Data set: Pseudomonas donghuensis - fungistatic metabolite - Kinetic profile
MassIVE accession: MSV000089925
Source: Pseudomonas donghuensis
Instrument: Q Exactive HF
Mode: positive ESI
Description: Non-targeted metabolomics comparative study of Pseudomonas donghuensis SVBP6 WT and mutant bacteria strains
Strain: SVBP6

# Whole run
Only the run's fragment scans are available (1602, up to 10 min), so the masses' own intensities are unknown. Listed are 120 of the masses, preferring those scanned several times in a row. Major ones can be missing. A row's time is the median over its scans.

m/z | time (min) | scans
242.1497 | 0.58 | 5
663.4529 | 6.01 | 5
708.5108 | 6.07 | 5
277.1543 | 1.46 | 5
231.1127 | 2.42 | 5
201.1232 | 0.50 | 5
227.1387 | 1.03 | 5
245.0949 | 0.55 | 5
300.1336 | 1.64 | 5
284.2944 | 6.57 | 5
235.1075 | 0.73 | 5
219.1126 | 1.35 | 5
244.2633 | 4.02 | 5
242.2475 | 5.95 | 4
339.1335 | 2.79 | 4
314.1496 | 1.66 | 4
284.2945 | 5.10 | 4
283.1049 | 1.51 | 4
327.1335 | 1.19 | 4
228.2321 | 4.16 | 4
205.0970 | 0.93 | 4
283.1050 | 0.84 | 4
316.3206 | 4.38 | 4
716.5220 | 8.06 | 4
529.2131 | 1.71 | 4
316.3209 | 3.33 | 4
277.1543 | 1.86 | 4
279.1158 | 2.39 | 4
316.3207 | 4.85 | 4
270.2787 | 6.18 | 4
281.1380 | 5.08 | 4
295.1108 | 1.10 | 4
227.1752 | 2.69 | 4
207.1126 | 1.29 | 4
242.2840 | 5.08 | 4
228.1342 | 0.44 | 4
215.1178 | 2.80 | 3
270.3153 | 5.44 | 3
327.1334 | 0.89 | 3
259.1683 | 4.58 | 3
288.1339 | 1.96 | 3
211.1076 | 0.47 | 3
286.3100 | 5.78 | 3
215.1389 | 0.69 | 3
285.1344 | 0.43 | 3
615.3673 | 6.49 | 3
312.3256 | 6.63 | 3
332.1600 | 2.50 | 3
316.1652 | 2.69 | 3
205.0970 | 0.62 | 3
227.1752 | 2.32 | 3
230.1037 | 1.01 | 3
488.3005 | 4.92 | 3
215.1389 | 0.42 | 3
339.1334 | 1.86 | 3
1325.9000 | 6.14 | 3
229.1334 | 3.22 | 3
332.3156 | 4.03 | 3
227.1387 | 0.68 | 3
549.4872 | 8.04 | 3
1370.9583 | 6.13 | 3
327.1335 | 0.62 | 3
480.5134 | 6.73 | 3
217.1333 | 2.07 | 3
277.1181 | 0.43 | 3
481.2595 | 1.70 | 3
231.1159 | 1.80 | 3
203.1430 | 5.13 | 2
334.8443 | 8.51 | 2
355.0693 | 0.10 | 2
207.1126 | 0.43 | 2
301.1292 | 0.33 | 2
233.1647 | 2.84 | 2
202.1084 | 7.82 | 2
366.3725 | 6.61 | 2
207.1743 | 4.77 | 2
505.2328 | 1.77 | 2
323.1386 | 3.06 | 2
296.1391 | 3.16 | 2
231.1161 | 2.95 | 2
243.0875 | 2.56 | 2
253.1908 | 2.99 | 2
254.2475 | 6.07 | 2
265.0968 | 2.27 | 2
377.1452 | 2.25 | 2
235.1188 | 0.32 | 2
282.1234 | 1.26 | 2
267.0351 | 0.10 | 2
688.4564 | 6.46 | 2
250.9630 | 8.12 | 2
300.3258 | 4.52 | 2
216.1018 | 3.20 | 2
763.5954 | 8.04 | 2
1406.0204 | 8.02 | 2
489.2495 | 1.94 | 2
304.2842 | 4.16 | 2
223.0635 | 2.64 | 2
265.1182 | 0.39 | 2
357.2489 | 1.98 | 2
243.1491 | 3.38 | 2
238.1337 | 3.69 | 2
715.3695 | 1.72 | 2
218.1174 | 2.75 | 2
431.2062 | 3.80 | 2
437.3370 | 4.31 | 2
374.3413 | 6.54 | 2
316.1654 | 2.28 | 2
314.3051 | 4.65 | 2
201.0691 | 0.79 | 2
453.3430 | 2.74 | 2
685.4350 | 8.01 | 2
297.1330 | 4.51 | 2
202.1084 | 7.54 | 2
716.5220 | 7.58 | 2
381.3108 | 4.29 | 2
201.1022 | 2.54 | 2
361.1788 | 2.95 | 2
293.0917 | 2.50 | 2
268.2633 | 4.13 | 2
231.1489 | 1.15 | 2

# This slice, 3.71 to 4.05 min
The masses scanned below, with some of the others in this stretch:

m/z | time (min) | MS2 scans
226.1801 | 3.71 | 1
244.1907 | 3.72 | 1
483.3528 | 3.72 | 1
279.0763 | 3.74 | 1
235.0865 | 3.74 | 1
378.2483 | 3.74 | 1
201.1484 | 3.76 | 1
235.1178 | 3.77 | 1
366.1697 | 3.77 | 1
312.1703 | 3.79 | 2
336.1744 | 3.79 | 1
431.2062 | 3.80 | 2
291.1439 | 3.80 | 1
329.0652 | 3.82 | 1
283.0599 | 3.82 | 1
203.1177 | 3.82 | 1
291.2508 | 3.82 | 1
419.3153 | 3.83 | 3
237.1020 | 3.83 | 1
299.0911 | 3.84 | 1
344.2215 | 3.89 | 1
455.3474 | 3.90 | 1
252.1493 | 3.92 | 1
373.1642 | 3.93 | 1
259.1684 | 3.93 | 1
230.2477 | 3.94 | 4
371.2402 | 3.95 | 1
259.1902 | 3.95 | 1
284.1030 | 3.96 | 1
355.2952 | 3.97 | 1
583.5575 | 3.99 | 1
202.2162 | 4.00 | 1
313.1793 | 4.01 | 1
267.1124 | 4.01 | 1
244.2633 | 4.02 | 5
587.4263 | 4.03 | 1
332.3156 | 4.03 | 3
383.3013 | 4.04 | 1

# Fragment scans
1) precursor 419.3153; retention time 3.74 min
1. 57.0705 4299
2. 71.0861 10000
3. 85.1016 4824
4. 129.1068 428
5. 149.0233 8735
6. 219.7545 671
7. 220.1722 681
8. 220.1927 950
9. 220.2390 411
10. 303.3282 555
Likely formula C26H42O4 ([M+H]+, ion C26H43O4+). (p = 0.97). Likely class: Benzene and substituted derivatives.
Peaks: m/z 57.0705 C4H9+ | m/z 71.0861 C5H11+ | m/z 85.1016 C6H13+ | m/z 149.0233 C8H5O3+

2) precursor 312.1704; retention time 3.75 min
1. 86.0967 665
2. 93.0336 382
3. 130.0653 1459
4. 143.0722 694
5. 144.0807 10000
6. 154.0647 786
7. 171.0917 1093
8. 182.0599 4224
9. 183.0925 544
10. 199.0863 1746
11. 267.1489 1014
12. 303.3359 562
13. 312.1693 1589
The ion is C18H22N3O2+. (p = 1.00).
Peaks: m/z 86.0967 C5H12N+ | m/z 130.0653 C9H8N+ | m/z 144.0807 C10H10N+ | m/z 154.0647 C11H8N+ | m/z 171.0917 C11H11N2+ | m/z 182.0599 C12H8NO+ | m/z 183.0925 C12H11N2+ | m/z 199.0863 C12H11N2O+ | m/z 267.1489 C17H19N2O+ (CH3NO lost) | m/z 312.1693 C18H22N3O2+ (precursor)

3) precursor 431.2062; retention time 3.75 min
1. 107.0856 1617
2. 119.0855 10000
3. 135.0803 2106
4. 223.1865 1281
The ion is C24H31O7+. (p = 0.98).
Peaks: m/z 107.0856 C8H11+ | m/z 119.0855 C9H11+ | m/z 135.0803 C9H11O+

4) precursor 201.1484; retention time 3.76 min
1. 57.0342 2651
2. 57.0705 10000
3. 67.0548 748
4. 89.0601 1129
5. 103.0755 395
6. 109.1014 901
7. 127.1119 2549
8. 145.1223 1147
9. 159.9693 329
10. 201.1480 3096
The ion is C11H21O3+. (p = 1.00).
Peaks: m/z 57.0342 C3H5O+ | m/z 57.0705 C4H9+ | m/z 67.0548 C5H7+ | m/z 109.1014 C8H13+ (C3H8O3 lost) | m/z 127.1119 C8H15O+ (C3H6O2 lost) | m/z 145.1223 C8H17O2+ (C3H4O lost) | m/z 201.1480 C11H21O3+ (precursor)

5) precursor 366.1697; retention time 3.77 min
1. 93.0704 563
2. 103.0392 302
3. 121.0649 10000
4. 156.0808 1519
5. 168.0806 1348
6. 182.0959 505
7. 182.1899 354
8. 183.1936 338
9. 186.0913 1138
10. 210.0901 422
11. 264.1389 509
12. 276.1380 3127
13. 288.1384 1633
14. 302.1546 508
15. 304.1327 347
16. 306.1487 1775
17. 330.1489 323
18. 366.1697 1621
The ion is C22H24NO4+. (p = 0.95).
Peaks: m/z 93.0704 C7H9+ | m/z 121.0649 C8H9O+ | m/z 156.0808 C11H10N+ | m/z 168.0806 C12H10N+ | m/z 182.0959 C13H12N+ | m/z 186.0913 C12H12NO+ | m/z 264.1389 C18H18NO+ | m/z 276.1380 C19H18NO+ (C3H6O3 lost) | m/z 288.1384 C20H18NO+ (C2H6O3 lost) | m/z 302.1546 C21H20NO+ (CH2O2 + H2O lost) | m/z 306.1487 C20H20NO2+ (C2H4O2 lost) | m/z 366.1697 C22H24NO4+ (precursor)

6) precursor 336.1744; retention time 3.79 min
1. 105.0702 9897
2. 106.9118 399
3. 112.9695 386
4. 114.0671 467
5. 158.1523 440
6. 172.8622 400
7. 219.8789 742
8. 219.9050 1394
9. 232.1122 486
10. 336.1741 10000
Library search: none. Candidate ion formulas, none certain: C25H22N+ 0.59. Under C25H22N+: assigned product ions: 232.1122 C17H14N+, 105.0702 C8H9+.

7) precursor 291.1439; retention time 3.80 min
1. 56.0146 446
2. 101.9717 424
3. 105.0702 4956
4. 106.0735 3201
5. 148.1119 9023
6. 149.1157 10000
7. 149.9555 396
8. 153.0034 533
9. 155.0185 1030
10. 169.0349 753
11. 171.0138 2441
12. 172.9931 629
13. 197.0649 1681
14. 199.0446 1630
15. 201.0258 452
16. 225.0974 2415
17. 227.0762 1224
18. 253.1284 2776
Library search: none. Formula: undetermined. Low-mass fragments fit 148.1119 C10H14N+.

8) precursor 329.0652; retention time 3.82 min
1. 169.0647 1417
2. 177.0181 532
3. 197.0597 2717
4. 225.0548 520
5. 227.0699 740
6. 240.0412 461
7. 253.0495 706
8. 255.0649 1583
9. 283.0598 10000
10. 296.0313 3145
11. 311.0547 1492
Likely formula C17H12O7 ([M+H]+, ion C17H13O7+). (p = 0.96).
Peaks: m/z 169.0647 C12H9O+ | m/z 177.0181 C9H5O4+ | m/z 197.0597 C13H9O2+ | m/z 225.0548 C14H9O3+ | m/z 227.0699 C14H11O3+ | m/z 253.0495 C15H9O4+ (C2H4O3 lost) | m/z 255.0649 C15H11O4+ (C2H2O3 lost) | m/z 283.0598 C16H11O5+ (CH2O2 lost) | m/z 311.0547 C17H11O6+ (H2O lost)

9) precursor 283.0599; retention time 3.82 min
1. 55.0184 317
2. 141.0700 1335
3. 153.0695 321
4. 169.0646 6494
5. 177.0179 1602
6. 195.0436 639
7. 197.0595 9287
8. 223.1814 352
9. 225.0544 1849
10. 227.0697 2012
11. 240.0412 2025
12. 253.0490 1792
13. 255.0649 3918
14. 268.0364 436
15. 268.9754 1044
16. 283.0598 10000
The ion is C16H11O5+. (p = 1.00).
Peaks: m/z 169.0646 C12H9O+ | m/z 177.0179 C9H5O4+ | m/z 195.0436 C13H7O2+ (C3H4O3 lost) | m/z 197.0595 C13H9O2+ (C3H2O3 lost) | m/z 225.0544 C14H9O3+ (C2H2O2 lost) | m/z 227.0697 C14H11O3+ (C2O2 lost) | m/z 240.0412 C14H8O4+• | m/z 253.0490 C15H9O4+ (CH2O lost) | m/z 255.0649 C15H11O4+ (CO lost) | m/z 283.0598 C16H11O5+ (precursor)

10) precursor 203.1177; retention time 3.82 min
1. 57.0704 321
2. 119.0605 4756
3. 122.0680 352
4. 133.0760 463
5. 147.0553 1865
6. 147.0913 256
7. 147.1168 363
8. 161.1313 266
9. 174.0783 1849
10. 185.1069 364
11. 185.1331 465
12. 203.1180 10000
The ion is C12H15N2O+. (p = 0.95).
Peaks: m/z 57.0704 C4H9+ | m/z 119.0605 C7H7N2+ (C5H8O lost) | m/z 133.0760 C8H9N2+ (C4H6O lost) | m/z 147.0553 C8H7N2O+ (C4H8 lost) | m/z 147.0913 C9H11N2+ (C3H4O lost) | m/z 147.1168 C11H15+ (CN2O lost) | m/z 174.0783 C10H10N2O+• | m/z 185.1069 C12H13N2+ (H2O lost) | m/z 203.1180 C12H15N2O+ (precursor)
Structure candidates for C12H14N2O [M+H]+, most likely first: N-(2-cyanophenyl)-2-methylbutanamide, CCC(C)C(=O)Nc1ccccc1C#N, p=0.32 | N-(2-cyanophenyl)pentanamide, CCCCC(=O)Nc1ccccc1C#N, p=0.08 | other, p=0.60

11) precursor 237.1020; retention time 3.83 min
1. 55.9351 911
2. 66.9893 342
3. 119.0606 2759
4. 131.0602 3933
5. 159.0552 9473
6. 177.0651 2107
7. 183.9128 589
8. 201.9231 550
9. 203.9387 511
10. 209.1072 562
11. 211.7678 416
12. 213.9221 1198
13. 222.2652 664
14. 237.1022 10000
Likely formula C15H12N2O ([M+H]+, ion C15H13N2O+). (p = 0.90).
Peaks: m/z 119.0606 C7H7N2+ | m/z 131.0602 C8H7N2+ | m/z 159.0552 C9H7N2O+ (C6H6 lost) | m/z 209.1072 C14H13N2+ (CO lost) | m/z 237.1022 C15H13N2O+ (precursor)

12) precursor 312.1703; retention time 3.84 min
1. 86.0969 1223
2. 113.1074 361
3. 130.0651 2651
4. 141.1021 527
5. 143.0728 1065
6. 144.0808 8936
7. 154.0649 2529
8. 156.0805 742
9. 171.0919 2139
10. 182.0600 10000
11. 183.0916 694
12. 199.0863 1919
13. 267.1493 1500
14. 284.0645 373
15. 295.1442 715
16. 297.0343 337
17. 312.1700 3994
The ion is C18H22N3O2+. (p = 1.00).
Peaks: m/z 86.0969 C5H12N+ | m/z 130.0651 C9H8N+ | m/z 141.1021 C7H13N2O+ | m/z 143.0728 C10H9N+• | m/z 144.0808 C10H10N+ | m/z 154.0649 C11H8N+ | m/z 156.0805 C11H10N+ | m/z 171.0919 C11H11N2+ | m/z 182.0600 C12H8NO+ | m/z 183.0916 C12H11N2+ | m/z 199.0863 C12H11N2O+ | m/z 267.1493 C17H19N2O+ (CH3NO lost) | m/z 295.1442 C18H19N2O2+ (NH3 lost) | m/z 312.1700 C18H22N3O2+ (precursor)

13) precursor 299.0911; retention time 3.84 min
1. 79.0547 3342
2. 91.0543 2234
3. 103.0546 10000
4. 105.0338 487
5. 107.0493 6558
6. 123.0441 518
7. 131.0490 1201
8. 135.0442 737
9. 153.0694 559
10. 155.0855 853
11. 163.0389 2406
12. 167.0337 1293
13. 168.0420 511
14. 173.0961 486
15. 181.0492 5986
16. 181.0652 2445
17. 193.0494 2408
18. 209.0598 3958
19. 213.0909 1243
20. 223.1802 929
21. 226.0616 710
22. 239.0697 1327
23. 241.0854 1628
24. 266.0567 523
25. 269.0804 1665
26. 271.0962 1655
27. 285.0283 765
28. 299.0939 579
The ion is C17H15O5+. (p = 1.00).
Peaks: m/z 79.0547 C6H7+ | m/z 91.0543 C7H7+ | m/z 103.0546 C8H7+ | m/z 105.0338 C7H5O+ | m/z 107.0493 C7H7O+ | m/z 123.0441 C7H7O2+ | m/z 131.0490 C9H7O+ | m/z 135.0442 C8H7O2+ | m/z 153.0694 C12H9+ | m/z 155.0855 C12H11+ | m/z 163.0389 C9H7O3+ | m/z 167.0337 C8H7O4+ | m/z 181.0492 C9H9O4+ | m/z 181.0652 C13H9O+ | m/z 193.0494 C10H9O4+ | m/z 209.0598 C14H9O2+ (C3H6O3 lost) | m/z 213.0909 C14H13O2+ (C3H2O3 lost) | m/z 239.0697 C15H11O3+ (C2H4O2 lost) | m/z 241.0854 C15H13O3+ (C2H2O2 lost) | m/z 269.0804 C16H13O4+ (CH2O lost) | m/z 271.0962 C16H15O4+ (CO lost) | m/z 299.0939 C17H15O5+ (precursor)

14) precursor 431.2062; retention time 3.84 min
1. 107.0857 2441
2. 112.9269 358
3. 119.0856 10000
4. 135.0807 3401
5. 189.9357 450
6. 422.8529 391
The ion is C24H31O7+. (p = 0.98).
Peaks: m/z 107.0857 C8H11+ | m/z 119.0856 C9H11+ | m/z 135.0807 C9H11O+

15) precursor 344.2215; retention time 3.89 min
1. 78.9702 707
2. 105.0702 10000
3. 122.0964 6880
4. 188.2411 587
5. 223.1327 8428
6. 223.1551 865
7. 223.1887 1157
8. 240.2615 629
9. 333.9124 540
Likely formula C21H29NO3 ([M+H]+, ion C21H30NO3+). (p = 0.83).
Peaks: m/z 105.0702 C8H9+ | m/z 122.0964 C8H12N+ | m/z 223.1327 C13H19O3+

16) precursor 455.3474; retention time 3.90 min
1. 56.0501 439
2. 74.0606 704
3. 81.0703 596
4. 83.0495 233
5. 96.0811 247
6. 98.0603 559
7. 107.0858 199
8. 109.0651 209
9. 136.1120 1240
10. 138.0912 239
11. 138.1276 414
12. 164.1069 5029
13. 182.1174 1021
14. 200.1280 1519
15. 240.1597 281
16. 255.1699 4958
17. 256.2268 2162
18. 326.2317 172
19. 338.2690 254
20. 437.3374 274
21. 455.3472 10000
The ion is C25H47N2O5+. (p = 0.98).
Peaks: m/z 56.0501 C3H6N+ | m/z 74.0606 C3H8NO+ | m/z 81.0703 C6H9+ | m/z 83.0495 C5H7O+ | m/z 96.0811 C6H10N+ | m/z 98.0603 C5H8NO+ | m/z 109.0651 C7H9O+ | m/z 136.1120 C9H14N+ | m/z 138.0912 C8H12NO+ | m/z 138.1276 C9H16N+ | m/z 164.1069 C10H14NO+ | m/z 182.1174 C10H16NO2+ | m/z 200.1280 C10H18NO3+ | m/z 240.1597 C13H22NO3+ | m/z 255.1699 C13H23N2O3+ | m/z 256.2268 C15H30NO2+ | m/z 338.2690 C20H36NO3+ | m/z 437.3374 C25H45N2O4+ (H2O lost) | m/z 455.3472 C25H47N2O5+ (precursor)

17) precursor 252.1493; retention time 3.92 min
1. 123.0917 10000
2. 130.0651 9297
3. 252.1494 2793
Likely formula C16H17N3 ([M+H]+, ion C16H18N3+). (p = 0.99). Likely class: Indoles and derivatives.
Peaks: m/z 123.0917 C7H11N2+ | m/z 130.0651 C9H8N+ | m/z 252.1494 C16H18N3+ (precursor)

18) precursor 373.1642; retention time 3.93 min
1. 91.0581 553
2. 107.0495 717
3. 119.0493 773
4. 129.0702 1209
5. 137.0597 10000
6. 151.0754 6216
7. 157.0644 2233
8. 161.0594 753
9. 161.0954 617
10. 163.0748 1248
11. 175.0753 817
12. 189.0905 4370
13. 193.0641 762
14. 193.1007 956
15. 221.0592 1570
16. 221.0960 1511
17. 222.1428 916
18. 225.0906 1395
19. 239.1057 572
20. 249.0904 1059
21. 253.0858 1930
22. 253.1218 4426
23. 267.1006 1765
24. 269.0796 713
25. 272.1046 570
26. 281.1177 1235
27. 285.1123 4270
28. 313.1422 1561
Likely formula C21H24O6 ([M+H]+, ion C21H25O6+). (p = 0.93).
Peaks: m/z 107.0495 C7H7O+ | m/z 119.0493 C8H7O+ | m/z 129.0702 C10H9+ | m/z 137.0597 C8H9O2+ | m/z 151.0754 C9H11O2+ | m/z 157.0644 C11H9O+ | m/z 161.0594 C10H9O2+ | m/z 161.0954 C11H13O+ | m/z 163.0748 C10H11O2+ | m/z 175.0753 C11H11O2+ | m/z 189.0905 C12H13O2+ | m/z 193.0641 C14H9O+ | m/z 193.1007 C15H13+ | m/z 221.0960 C16H13O+ | m/z 225.0906 C15H13O2+ | m/z 253.0858 C16H13O3+ | m/z 253.1218 C17H17O2+ | m/z 281.1177 C18H17O3+ (C3H8O3 lost) | m/z 285.1123 C17H17O4+ (C4H8O2 lost)

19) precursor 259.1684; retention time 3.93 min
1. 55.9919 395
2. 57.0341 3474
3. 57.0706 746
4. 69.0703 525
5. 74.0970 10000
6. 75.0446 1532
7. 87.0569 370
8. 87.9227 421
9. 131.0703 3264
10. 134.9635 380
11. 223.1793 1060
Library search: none. Formula: undetermined. Low-mass fragments fit 69.0703 C5H9+.

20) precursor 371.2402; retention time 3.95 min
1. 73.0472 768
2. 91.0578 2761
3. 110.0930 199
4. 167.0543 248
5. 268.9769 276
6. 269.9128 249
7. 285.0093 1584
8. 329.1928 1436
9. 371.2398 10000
Reads as calcium adduct ion (CaC18H39N2OS+). (p = 0.87)

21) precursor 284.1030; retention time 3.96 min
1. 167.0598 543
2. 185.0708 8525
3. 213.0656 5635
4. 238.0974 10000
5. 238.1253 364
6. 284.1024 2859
Likely formula C15H13N3O3 ([M+H]+, ion C15H14N3O3+). (p = 1.00).
Peaks: m/z 167.0598 C11H7N2+ | m/z 185.0708 C11H9N2O+ (C4H5NO2 lost) | m/z 213.0656 C12H9N2O2+ (C3H5NO lost) | m/z 238.0974 C14H12N3O+ (CH2O2 lost) | m/z 284.1024 C15H14N3O3+ (precursor)
Structure candidates for C15H13N3O3 [M+H]+, most likely first: 2-(9H-pyrido[3,4-b]indole-3-carbonylamino)propanoic acid, CC(NC(=O)c1cc2c(cn1)[nH]c1ccccc12)C(=O)O, p=0.29 | CC(NC(=O)c1nccc2c1[nH]c1ccccc12)C(=O)O (in silico), p=0.15 | other, p=0.56

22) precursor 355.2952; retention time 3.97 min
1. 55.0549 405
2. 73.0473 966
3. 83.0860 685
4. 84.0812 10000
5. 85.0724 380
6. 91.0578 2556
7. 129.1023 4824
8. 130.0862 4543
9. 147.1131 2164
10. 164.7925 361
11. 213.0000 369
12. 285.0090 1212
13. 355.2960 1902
A weak lead: FA 14:1 amide of lysine, C20H38N2O3, [M+H]+. (p = 0.66).
Peaks: m/z 55.0549 C4H7+ | m/z 83.0860 C6H11+ | m/z 84.0812 C5H10N+ | m/z 129.1023 C6H13N2O+ | m/z 130.0862 C6H12NO2+ | m/z 147.1131 C6H15N2O2+ | m/z 355.2960 C20H39N2O3+ (precursor)

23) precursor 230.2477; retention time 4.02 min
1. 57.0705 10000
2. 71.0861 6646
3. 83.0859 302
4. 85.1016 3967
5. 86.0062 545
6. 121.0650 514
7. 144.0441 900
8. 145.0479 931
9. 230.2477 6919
The ion is C14H32NO+. (p = 1.00).
Peaks: m/z 57.0705 C4H9+ | m/z 71.0861 C5H11+ | m/z 85.1016 C6H13+ | m/z 230.2477 C14H32NO+ (precursor)

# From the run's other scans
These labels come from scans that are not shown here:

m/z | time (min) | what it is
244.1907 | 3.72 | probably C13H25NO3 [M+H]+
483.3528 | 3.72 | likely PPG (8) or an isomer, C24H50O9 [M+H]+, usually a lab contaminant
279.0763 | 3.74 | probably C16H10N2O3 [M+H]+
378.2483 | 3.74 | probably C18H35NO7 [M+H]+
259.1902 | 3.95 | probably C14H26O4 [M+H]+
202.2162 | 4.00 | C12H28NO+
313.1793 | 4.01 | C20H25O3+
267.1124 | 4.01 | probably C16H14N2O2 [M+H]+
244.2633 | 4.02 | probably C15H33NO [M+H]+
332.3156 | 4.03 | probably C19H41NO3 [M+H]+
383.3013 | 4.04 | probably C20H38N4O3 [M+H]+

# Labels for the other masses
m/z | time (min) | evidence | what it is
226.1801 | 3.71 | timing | probably [M+H-H2O]+ of the molecule that gives 244.1907 (C13H25NO3)
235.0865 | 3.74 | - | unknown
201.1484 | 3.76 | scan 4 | C11H21O3+
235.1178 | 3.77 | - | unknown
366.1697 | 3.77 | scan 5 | C22H24NO4+
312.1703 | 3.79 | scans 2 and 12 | C18H22N3O2+
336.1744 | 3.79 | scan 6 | unknown
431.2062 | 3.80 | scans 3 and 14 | C24H31O7+
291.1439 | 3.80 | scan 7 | unknown
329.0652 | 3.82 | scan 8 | probably C17H12O7 [M+H]+
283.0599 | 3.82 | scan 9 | C16H11O5+
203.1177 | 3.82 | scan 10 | C12H15N2O+
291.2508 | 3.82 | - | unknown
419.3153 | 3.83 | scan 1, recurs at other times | probably C26H42O4 [M+H]+ (perhaps background, or a peak's tail)
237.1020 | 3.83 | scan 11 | probably C15H12N2O [M+H]+
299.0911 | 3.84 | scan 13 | C17H15O5+
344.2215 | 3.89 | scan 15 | probably C21H29NO3 [M+H]+
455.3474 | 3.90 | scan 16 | C25H47N2O5+
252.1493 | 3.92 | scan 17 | probably C16H17N3 [M+H]+
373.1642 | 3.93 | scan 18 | probably C21H24O6 [M+H]+
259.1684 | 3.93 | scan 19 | unknown
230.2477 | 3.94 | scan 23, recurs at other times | C14H32NO+ (perhaps background, or a peak's tail)
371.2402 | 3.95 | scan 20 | probably a calcium adduct ion
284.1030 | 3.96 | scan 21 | probably C15H13N3O3 [M+H]+
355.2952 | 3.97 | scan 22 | tentatively FA 14:1 amide of lysine, C20H38N2O3 [M+H]+
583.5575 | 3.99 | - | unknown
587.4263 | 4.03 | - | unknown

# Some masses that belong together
- At 3.72 min, 2 masses probably come from one molecule, C13H25NO3: 244.1907 [M+H]+ and 226.1801 [M+H-H2O]+.